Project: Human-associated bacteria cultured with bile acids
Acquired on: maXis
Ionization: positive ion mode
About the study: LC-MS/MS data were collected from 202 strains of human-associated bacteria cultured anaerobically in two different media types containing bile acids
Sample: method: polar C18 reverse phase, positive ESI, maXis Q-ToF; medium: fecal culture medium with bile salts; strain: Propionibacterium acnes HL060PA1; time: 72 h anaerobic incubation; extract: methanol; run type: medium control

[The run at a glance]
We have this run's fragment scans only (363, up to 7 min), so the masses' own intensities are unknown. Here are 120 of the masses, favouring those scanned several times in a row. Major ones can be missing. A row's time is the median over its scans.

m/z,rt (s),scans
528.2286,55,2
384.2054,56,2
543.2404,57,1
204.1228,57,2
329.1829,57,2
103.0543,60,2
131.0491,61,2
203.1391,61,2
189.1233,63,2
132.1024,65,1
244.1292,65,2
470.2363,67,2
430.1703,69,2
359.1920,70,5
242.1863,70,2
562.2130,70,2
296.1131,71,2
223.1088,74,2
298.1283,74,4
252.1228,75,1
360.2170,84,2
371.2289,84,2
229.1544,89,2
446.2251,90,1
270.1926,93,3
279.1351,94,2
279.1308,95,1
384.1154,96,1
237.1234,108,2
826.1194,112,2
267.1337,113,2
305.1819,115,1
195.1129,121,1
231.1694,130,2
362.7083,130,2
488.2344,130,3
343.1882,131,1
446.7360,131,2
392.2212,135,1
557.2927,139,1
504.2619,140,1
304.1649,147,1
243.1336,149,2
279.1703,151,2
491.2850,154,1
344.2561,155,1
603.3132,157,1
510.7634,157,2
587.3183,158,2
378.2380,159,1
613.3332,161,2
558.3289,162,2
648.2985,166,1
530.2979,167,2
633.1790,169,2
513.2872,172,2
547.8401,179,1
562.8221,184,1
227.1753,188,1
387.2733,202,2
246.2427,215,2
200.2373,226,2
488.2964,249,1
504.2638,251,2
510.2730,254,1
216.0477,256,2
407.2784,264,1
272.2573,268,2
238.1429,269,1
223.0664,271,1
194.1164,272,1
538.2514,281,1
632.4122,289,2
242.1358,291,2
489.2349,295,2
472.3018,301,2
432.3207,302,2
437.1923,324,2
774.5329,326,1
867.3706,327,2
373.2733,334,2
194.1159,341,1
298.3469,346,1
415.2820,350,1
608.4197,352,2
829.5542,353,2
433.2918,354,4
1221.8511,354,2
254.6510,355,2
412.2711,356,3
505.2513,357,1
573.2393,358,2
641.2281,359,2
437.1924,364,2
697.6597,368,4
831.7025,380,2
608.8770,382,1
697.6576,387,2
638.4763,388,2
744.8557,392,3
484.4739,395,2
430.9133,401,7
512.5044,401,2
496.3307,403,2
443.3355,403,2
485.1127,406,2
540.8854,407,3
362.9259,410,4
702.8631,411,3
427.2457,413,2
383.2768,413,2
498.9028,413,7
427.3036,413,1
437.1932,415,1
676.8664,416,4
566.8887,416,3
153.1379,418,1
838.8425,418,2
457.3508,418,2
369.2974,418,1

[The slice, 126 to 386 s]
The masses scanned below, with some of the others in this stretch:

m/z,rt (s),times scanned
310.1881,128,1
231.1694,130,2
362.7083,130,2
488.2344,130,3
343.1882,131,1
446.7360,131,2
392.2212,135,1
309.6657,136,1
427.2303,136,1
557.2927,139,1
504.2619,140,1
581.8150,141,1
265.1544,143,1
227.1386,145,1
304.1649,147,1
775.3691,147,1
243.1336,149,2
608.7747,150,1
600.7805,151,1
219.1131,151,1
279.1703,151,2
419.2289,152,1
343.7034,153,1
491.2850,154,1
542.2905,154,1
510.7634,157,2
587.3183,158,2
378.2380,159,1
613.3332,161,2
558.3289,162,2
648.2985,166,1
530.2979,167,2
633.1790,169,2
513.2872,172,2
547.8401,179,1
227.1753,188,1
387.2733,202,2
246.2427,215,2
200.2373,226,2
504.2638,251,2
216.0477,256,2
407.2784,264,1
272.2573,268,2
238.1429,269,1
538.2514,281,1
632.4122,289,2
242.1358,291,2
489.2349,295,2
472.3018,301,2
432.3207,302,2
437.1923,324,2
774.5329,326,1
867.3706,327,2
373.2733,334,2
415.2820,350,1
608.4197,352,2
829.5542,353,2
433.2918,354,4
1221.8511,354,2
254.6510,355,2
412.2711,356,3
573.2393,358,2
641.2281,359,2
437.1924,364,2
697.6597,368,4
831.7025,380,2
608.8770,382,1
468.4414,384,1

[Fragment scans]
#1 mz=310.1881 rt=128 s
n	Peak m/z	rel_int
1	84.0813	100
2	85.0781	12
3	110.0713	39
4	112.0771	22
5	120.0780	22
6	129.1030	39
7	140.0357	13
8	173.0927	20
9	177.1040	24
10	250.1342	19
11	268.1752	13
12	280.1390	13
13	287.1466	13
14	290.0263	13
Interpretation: Small ions: 129.1030 C6H13N2O+, 84.0813 C5H10N+. Formula candidates: C14H24N5O3+ 0.08.

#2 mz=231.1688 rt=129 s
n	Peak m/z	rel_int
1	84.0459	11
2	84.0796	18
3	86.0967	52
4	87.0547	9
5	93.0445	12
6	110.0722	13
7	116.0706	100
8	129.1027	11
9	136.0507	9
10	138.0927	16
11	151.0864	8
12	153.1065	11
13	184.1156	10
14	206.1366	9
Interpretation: Likely formula C11H22N2O3 ([M+H]+, ion C11H23N2O3+). A better scan would help confirm this.
Assigned peaks: 86.0967 = C5H12N+ (loss of C6H11NO3); 87.0547 = C3H7N2O+ (loss of C8H16O2); 93.0445 = C5H5N2+; 116.0706 = C5H10NO2+ (loss of C6H13NO); 129.1027 = C6H13N2O+ (loss of C5H10O2); 151.0864 = C8H11N2O+

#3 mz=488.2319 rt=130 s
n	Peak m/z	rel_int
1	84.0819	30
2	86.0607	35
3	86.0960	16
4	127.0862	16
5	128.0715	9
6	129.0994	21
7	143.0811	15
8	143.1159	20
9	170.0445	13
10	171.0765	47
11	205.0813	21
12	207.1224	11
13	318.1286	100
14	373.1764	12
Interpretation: Likely Cc1ncsc1-c1ccc(CNC(=O)C2CC(O)CN2C(=O)C(NC(=O)CN)C(C)(C)C)cc1 or a close isomer (C24H33N5O4S, [M+H]+).
Assigned peaks: 86.0607 = C4H8NO+; 86.0960 = C5H12N+; 127.0862 = C6H11N2O+; 128.0715 = C6H10NO2+; 143.0811 = C6H11N2O2+; 170.0445 = C7H8NO4+; 171.0765 = C7H11N2O3+

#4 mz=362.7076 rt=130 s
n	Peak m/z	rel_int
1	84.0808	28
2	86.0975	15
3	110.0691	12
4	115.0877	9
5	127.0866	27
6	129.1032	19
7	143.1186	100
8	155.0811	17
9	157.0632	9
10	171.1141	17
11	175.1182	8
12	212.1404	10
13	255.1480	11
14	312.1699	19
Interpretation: Small ions: 143.1186 C7H15N2O+, 129.1032 C6H13N2O+, 84.0808 C5H10N+.

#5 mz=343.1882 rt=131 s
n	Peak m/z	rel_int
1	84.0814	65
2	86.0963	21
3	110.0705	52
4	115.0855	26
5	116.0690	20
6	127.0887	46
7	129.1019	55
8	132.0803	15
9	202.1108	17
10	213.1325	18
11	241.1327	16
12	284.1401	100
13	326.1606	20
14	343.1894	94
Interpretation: Losses from the precursor: NH3 to 326.1606. Small ions: 132.0803 C9H10N+, 110.0705 C5H8N3+, 86.0963 C5H12N+, 84.0814 C5H10N+. Formula candidates: C17H23N6O2+ 0.19.

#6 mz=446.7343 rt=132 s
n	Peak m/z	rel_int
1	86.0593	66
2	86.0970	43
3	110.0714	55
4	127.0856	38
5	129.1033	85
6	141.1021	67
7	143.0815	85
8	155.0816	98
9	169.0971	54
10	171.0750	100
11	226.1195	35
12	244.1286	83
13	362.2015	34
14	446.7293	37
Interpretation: Small ions: 143.0815 C6H11N2O2+, 86.0970 C5H12N+, 86.0593 C4H8NO+.

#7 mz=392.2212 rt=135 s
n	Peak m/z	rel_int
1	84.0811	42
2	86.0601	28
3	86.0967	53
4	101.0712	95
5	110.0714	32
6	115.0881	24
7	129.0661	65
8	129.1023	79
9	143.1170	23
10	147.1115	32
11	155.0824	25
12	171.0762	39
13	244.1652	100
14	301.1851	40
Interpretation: Small ions: 171.0762 C7H11N2O3+, 101.0712 C4H9N2O+, 86.0967 C5H12N+, 86.0601 C4H8NO+, 84.0811 C5H10N+. Formula candidates: C17H34N3O5S+ 0.10.

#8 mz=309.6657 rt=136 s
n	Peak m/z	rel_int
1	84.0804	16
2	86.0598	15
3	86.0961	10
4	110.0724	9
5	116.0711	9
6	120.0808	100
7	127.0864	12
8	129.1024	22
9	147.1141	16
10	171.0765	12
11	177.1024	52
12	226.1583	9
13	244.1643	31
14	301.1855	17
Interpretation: Small ions: 86.0961 C5H12N+, 86.0598 C4H8NO+, 84.0804 C5H10N+.

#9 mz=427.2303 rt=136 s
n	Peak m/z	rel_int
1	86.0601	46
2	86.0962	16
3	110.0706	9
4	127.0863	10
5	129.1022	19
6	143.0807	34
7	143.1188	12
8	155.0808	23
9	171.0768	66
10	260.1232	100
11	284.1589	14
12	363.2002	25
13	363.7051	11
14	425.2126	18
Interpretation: Small ions: 143.1188 C7H15N2O+, 143.0807 C6H11N2O2+, 110.0706 C5H8N3+, 86.0962 C5H12N+, 86.0601 C4H8NO+.

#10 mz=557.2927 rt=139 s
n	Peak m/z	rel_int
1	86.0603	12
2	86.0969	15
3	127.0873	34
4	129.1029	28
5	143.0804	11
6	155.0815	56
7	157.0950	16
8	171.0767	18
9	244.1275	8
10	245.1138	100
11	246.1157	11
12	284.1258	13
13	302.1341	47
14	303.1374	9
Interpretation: Likely formula C24H40N6O9 ([M+H]+, ion C24H41N6O9+).
Assigned peaks: 86.0603 = C4H8NO+; 86.0969 = C5H12N+; 127.0873 = C6H11N2O+; 129.1029 = C6H13N2O+; 155.0815 = C7H11N2O2+; 171.0767 = C7H11N2O3+; 302.1341 = C12H20N3O6+
Structure candidates for C24H40N6O9 [M+H]+, most likely first: 0.15 CC(C)C(NC(=O)CN)C(=O)NC(C(=O)NCC(=O)N1CCCC1C(=O)NC(CCC(=O)O)C(=O)O)C(C)C (in silico); 0.85 none of these

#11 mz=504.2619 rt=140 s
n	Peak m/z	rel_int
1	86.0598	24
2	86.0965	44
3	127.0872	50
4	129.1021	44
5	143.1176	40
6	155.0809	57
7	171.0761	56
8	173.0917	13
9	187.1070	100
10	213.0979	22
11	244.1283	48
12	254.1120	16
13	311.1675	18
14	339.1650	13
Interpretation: Small ions: 173.0917 C7H13N2O3+, 171.0761 C7H11N2O3+, 127.0872 C6H11N2O+, 86.0965 C5H12N+, 86.0598 C4H8NO+.

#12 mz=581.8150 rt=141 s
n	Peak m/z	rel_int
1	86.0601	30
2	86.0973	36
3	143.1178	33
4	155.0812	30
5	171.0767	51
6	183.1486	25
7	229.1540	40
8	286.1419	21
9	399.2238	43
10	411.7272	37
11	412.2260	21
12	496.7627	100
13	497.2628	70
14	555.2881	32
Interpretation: Small ions: 86.0973 C5H12N+, 86.0601 C4H8NO+.

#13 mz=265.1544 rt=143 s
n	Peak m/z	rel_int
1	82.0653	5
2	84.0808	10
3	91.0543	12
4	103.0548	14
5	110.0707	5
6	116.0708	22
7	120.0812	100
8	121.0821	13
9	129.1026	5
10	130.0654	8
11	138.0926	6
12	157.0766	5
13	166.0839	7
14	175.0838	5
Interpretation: Likely formula C14H20N2O3 ([M+H]+, ion C14H21N2O3+). Class: Carboxylic acids and derivatives.
Assigned peaks: 82.0653 = C5H8N+ (loss of C9H13NO3); 84.0808 = C5H10N+ (loss of C9H11NO3); 91.0543 = C7H7+ (loss of C7H14N2O3); 103.0548 = C8H7+ (loss of C6H14N2O3); 116.0708 = C5H10NO2+ (loss of C9H11NO); 120.0812 = C8H10N+ (loss of C6H11NO3); 129.1026 = C6H13N2O+ (loss of C8H8O2); 130.0654 = C9H8N+ (loss of C5H13NO3)

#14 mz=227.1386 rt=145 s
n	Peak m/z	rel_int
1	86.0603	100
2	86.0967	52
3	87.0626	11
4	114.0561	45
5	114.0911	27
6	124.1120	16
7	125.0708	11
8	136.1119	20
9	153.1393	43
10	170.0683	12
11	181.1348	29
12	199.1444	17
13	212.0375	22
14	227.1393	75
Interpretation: Likely cyclo(L-Leu-L-4-Hyp), CC(C)CC1NC(=O)C2CC(O)CN2C1=O or a close isomer (C11H18N2O3, [M+H]+).
Assigned peaks: 86.0603 = C4H8NO+ (loss of C7H11NO2); 86.0967 = C5H12N+ (loss of C6H7NO3); 114.0911 = C6H12NO+ (loss of C5H7NO2); 124.1120 = C8H14N+ (loss of C3H5NO3); 125.0708 = C6H9N2O+ (loss of C5H10O2); 136.1119 = C9H14N+ (loss of C2H5NO3); 153.1393 = C9H17N2+ (loss of C2H2O3); 170.0683 = C7H10N2O3+•; 199.1444 = C10H19N2O2+ (loss of CO); 227.1393 = C11H19N2O3+ (precursor)
Structure candidates for C11H18N2O3 [M+H]+, most likely first: 0.26 cyclo(L-Leu-L-4-Hyp), CC(C)CC1NC(=O)C2CC(O)CN2C1=O; 0.13 CC(C)CC1NC(=O)C2C(O)CCN2C1=O; 0.05 CCC(C)C1NC(=O)C2CC(O)CN2C1=O; 0.56 none of these

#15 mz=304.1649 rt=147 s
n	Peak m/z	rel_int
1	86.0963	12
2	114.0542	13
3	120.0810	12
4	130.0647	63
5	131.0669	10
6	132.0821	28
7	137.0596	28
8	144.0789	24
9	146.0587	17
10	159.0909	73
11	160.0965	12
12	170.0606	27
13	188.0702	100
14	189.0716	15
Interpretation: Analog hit: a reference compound | CCCCCC(=O)NC(Cc1c[nH]c2ccccc12)C(=O)O | [M+H]+ | delta +0.9952 | +N -CH. That gives C16H21N3O3 ([M+H]+). Treat the relationship as a lead only.
Assigned peaks: 130.0647 = C9H8N+ (loss of C7H14N2O3); 159.0909 = C10H11N2+ (loss of C6H11NO3); 170.0606 = C11H8NO+ (loss of C5H14N2O2); 188.0702 = C11H10NO2+ (loss of C5H12N2O)

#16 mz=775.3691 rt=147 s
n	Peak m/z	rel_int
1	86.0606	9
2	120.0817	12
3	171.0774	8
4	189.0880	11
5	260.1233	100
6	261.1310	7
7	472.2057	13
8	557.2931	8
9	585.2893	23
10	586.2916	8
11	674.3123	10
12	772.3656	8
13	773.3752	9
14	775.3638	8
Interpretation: Small ions: 120.0817 C8H10N+, 86.0606 C4H8NO+.

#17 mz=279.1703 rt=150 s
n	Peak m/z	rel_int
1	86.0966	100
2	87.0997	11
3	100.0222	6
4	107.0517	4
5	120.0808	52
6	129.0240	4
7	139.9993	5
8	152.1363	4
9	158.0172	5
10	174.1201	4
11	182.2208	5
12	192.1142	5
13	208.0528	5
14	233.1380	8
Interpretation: Likely formula C15H22N2O3 ([M+H]+, ion C15H23N2O3+).
Assigned peaks: 86.0966 = C5H12N+ (loss of C10H11NO3); 120.0808 = C8H10N+ (loss of C7H13NO3)
Structure candidates for C15H22N2O3 [M+H]+, most likely first: 0.12 H-Leu-Phe-OH, CC(C)CC(N)C(=O)NC(Cc1ccccc1)C(=O)O; 0.88 none of these

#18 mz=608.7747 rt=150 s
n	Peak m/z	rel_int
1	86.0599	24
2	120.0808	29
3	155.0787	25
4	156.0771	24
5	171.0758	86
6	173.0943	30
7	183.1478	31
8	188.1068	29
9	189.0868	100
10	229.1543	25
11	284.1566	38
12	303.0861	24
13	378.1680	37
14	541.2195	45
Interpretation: Small ions: 171.0758 C7H11N2O3+, 120.0808 C8H10N+, 86.0599 C4H8NO+.

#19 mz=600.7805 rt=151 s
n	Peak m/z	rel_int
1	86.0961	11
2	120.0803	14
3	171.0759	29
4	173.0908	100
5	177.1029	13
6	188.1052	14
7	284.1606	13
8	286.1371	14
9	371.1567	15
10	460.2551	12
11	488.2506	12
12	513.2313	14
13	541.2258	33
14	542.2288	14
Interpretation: Small ions: 171.0759 C7H11N2O3+, 120.0803 C8H10N+, 86.0961 C5H12N+.

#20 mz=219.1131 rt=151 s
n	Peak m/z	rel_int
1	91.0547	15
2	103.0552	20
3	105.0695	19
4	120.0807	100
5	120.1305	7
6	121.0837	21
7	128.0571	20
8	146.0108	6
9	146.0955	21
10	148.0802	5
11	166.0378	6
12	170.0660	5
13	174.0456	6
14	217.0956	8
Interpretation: Likely formula C12H14N2O2 ([M+H]+, ion C12H15N2O2+). A better scan would help confirm this.
Assigned peaks: 91.0547 = C7H7+ (loss of C5H8N2O2); 105.0695 = C8H9+ (loss of C4H6N2O2); 120.0807 = C8H10N+ (loss of C4H5NO2); 146.0955 = C10H12N+ (loss of C2H3NO2)
Structure candidates for C12H14N2O2 [M+H]+, most likely first: 0.47 Cyclo(L-Phe-Ala), CC1NC(=O)C(Cc2ccccc2)NC1=O; 0.53 none of these

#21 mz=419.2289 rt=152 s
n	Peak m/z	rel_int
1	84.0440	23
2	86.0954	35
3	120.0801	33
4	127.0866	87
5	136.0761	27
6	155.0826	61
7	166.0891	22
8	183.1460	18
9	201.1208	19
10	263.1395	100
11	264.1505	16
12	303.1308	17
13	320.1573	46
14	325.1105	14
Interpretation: Ion formula probably C21H31N4O5+.
Assigned peaks: 84.0440 = C4H6NO+; 120.0801 = C8H10N+; 127.0866 = C6H11N2O+; 136.0761 = C8H10NO+; 263.1395 = C14H19N2O3+ (loss of C7H12N2O2); 264.1505 = C19H20O+•

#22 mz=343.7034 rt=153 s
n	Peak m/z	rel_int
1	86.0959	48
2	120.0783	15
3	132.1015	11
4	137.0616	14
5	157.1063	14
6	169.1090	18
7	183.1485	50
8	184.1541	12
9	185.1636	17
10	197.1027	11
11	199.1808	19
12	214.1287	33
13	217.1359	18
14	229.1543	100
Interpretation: Small ions: 86.0959 C5H12N+.

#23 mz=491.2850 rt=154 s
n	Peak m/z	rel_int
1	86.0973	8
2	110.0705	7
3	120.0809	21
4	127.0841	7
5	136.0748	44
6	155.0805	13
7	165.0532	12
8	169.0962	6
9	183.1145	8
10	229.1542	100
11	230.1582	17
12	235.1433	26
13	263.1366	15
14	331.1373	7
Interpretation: Ion formula probably C25H39N4O6+. A better scan would help confirm this.
Assigned peaks: 86.0973 = C5H12N+; 110.0705 = C5H8N3+; 120.0809 = C8H10N+; 136.0748 = C8H10NO+; 155.0805 = C7H11N2O2+; 165.0532 = C7H7N3O2+•; 169.0962 = C8H13N2O2+; 229.1542 = C11H21N2O3+; 235.1433 = C13H19N2O2+
Structure candidates for C25H38N4O6 [M+H]+, most likely first: 0.18 tyrosyl-l-valyl-l-prolyl-l-leucine, CC(C)CC(NC(=O)C1CCCN1C(=O)C(NC(=O)C(N)Cc1ccc(O)cc1)C(C)C)C(=O)O; 0.03 CCC(C)C(NC(=O)C1CCCN1C(=O)C(NC(=O)C(N)Cc1ccc(O)cc1)C(C)C)C(=O)O (in silico); 0.79 none of these

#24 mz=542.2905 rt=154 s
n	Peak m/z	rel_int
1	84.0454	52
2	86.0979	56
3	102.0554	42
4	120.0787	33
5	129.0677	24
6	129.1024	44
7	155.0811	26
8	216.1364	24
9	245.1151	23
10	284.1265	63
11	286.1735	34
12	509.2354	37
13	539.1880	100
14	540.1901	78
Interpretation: Small ions: 129.1024 C6H13N2O+, 102.0554 C4H8NO2+.

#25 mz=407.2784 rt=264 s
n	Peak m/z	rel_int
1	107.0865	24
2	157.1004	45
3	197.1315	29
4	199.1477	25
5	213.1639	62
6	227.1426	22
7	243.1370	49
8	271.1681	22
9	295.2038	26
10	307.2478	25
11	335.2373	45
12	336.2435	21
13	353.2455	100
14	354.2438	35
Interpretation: Composition C24H39O5+; not identified further.
Assigned peaks: 157.1004 = C12H13+; 197.1315 = C15H17+; 199.1477 = C15H19+; 213.1639 = C16H21+ (loss of C8H18O5); 295.2038 = C21H27O+; 307.2478 = C16H35O5+ (loss of C8H4); 335.2373 = C24H31O+; 353.2455 = C24H33O2+ (loss of 3 H2O)
Structure candidates for C24H38O5 [M+H]+, most likely first: 0.26 3-alpha-7-beta-12-keto, CC(CCC(=O)O)C1CCC2C3C(O)CC4CC(O)CCC4(C)C3CC(=O)C12C; 0.06 3beta,7alpha,12alpha-Trihydroxychol-5-en-24-oic Acid, CC(CCC(=O)O)C1CCC2C3C(O)C=C4CC(O)CCC4(C)C3CC(O)C12C; 0.04 7-Ketodeoxycholic acid, CC(CCC(=O)O)C1CCC2C3C(=O)CC4CC(O)CCC4(C)C3CC(O)C12C; 0.04 CC(CCC(=O)O)C1CCC2C3C(=CC(O)C12C)C1(C)CCC(O)CC1CC3O; 0.60 none of these

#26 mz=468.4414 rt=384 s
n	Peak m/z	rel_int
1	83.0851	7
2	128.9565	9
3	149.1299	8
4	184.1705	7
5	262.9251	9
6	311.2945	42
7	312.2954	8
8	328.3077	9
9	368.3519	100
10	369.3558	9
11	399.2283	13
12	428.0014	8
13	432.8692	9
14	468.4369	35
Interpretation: Composition C29H58NO3+; not identified further.
Assigned peaks: 83.0851 = C6H11+; 184.1705 = C11H22NO+; 311.2945 = C20H39O2+ (loss of C9H19NO); 368.3519 = C23H46NO2+ (loss of C6H12O); 468.4369 = C29H58NO3+ (precursor)

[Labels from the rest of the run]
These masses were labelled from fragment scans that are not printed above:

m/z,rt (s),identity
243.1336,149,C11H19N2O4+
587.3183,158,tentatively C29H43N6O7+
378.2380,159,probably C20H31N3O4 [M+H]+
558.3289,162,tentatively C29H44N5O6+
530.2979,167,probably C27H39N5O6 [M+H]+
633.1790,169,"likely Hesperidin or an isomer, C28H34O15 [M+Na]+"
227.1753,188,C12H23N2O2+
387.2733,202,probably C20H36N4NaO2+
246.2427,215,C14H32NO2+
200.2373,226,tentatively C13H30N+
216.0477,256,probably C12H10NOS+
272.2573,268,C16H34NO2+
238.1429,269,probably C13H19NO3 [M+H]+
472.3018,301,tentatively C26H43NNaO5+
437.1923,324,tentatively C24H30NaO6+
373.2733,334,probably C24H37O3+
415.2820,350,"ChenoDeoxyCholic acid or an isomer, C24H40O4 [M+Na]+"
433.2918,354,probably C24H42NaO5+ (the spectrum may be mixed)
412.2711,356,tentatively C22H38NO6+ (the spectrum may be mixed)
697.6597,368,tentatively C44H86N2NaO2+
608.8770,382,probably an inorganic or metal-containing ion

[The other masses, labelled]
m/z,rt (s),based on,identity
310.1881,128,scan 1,unknown
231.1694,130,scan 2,probably C11H22N2O3 [M+H]+
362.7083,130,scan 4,unknown
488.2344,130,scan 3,"likely Cc1ncsc1-c1ccc(CNC(=O)C2CC(O)CN2C(=O)C(NC(=O)CN)C(C)(C)C)cc1 or an isomer, C24H33N5O4S [M+H]+"
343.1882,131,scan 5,unknown
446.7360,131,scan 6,unknown
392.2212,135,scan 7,unknown
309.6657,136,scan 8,unknown
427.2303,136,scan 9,unknown
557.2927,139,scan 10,probably C24H40N6O9 [M+H]+
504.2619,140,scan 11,unknown
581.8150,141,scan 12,unknown
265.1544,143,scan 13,probably C14H20N2O3 [M+H]+
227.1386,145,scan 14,"likely cyclo(L-Leu-L-4-Hyp) or an isomer, C11H18N2O3 [M+H]+"
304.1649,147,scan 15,probably C16H21N3O3 [M+H]+
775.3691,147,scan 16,unknown
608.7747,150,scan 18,unknown
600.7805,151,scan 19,unknown
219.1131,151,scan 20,probably C12H14N2O2 [M+H]+
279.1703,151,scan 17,probably C15H22N2O3 [M+H]+
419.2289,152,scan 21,tentatively C21H31N4O5+
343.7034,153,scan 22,unknown
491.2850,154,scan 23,tentatively C25H39N4O6+
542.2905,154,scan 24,unknown
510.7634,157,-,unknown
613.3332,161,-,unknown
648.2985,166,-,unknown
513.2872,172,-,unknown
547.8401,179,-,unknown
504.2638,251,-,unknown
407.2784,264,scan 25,C24H39O5+
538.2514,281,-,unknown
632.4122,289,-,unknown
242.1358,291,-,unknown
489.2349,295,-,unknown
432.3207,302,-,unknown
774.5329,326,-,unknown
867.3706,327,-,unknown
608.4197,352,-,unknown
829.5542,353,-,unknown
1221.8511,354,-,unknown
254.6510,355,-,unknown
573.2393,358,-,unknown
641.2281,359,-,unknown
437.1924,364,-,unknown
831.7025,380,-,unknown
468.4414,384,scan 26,C29H58NO3+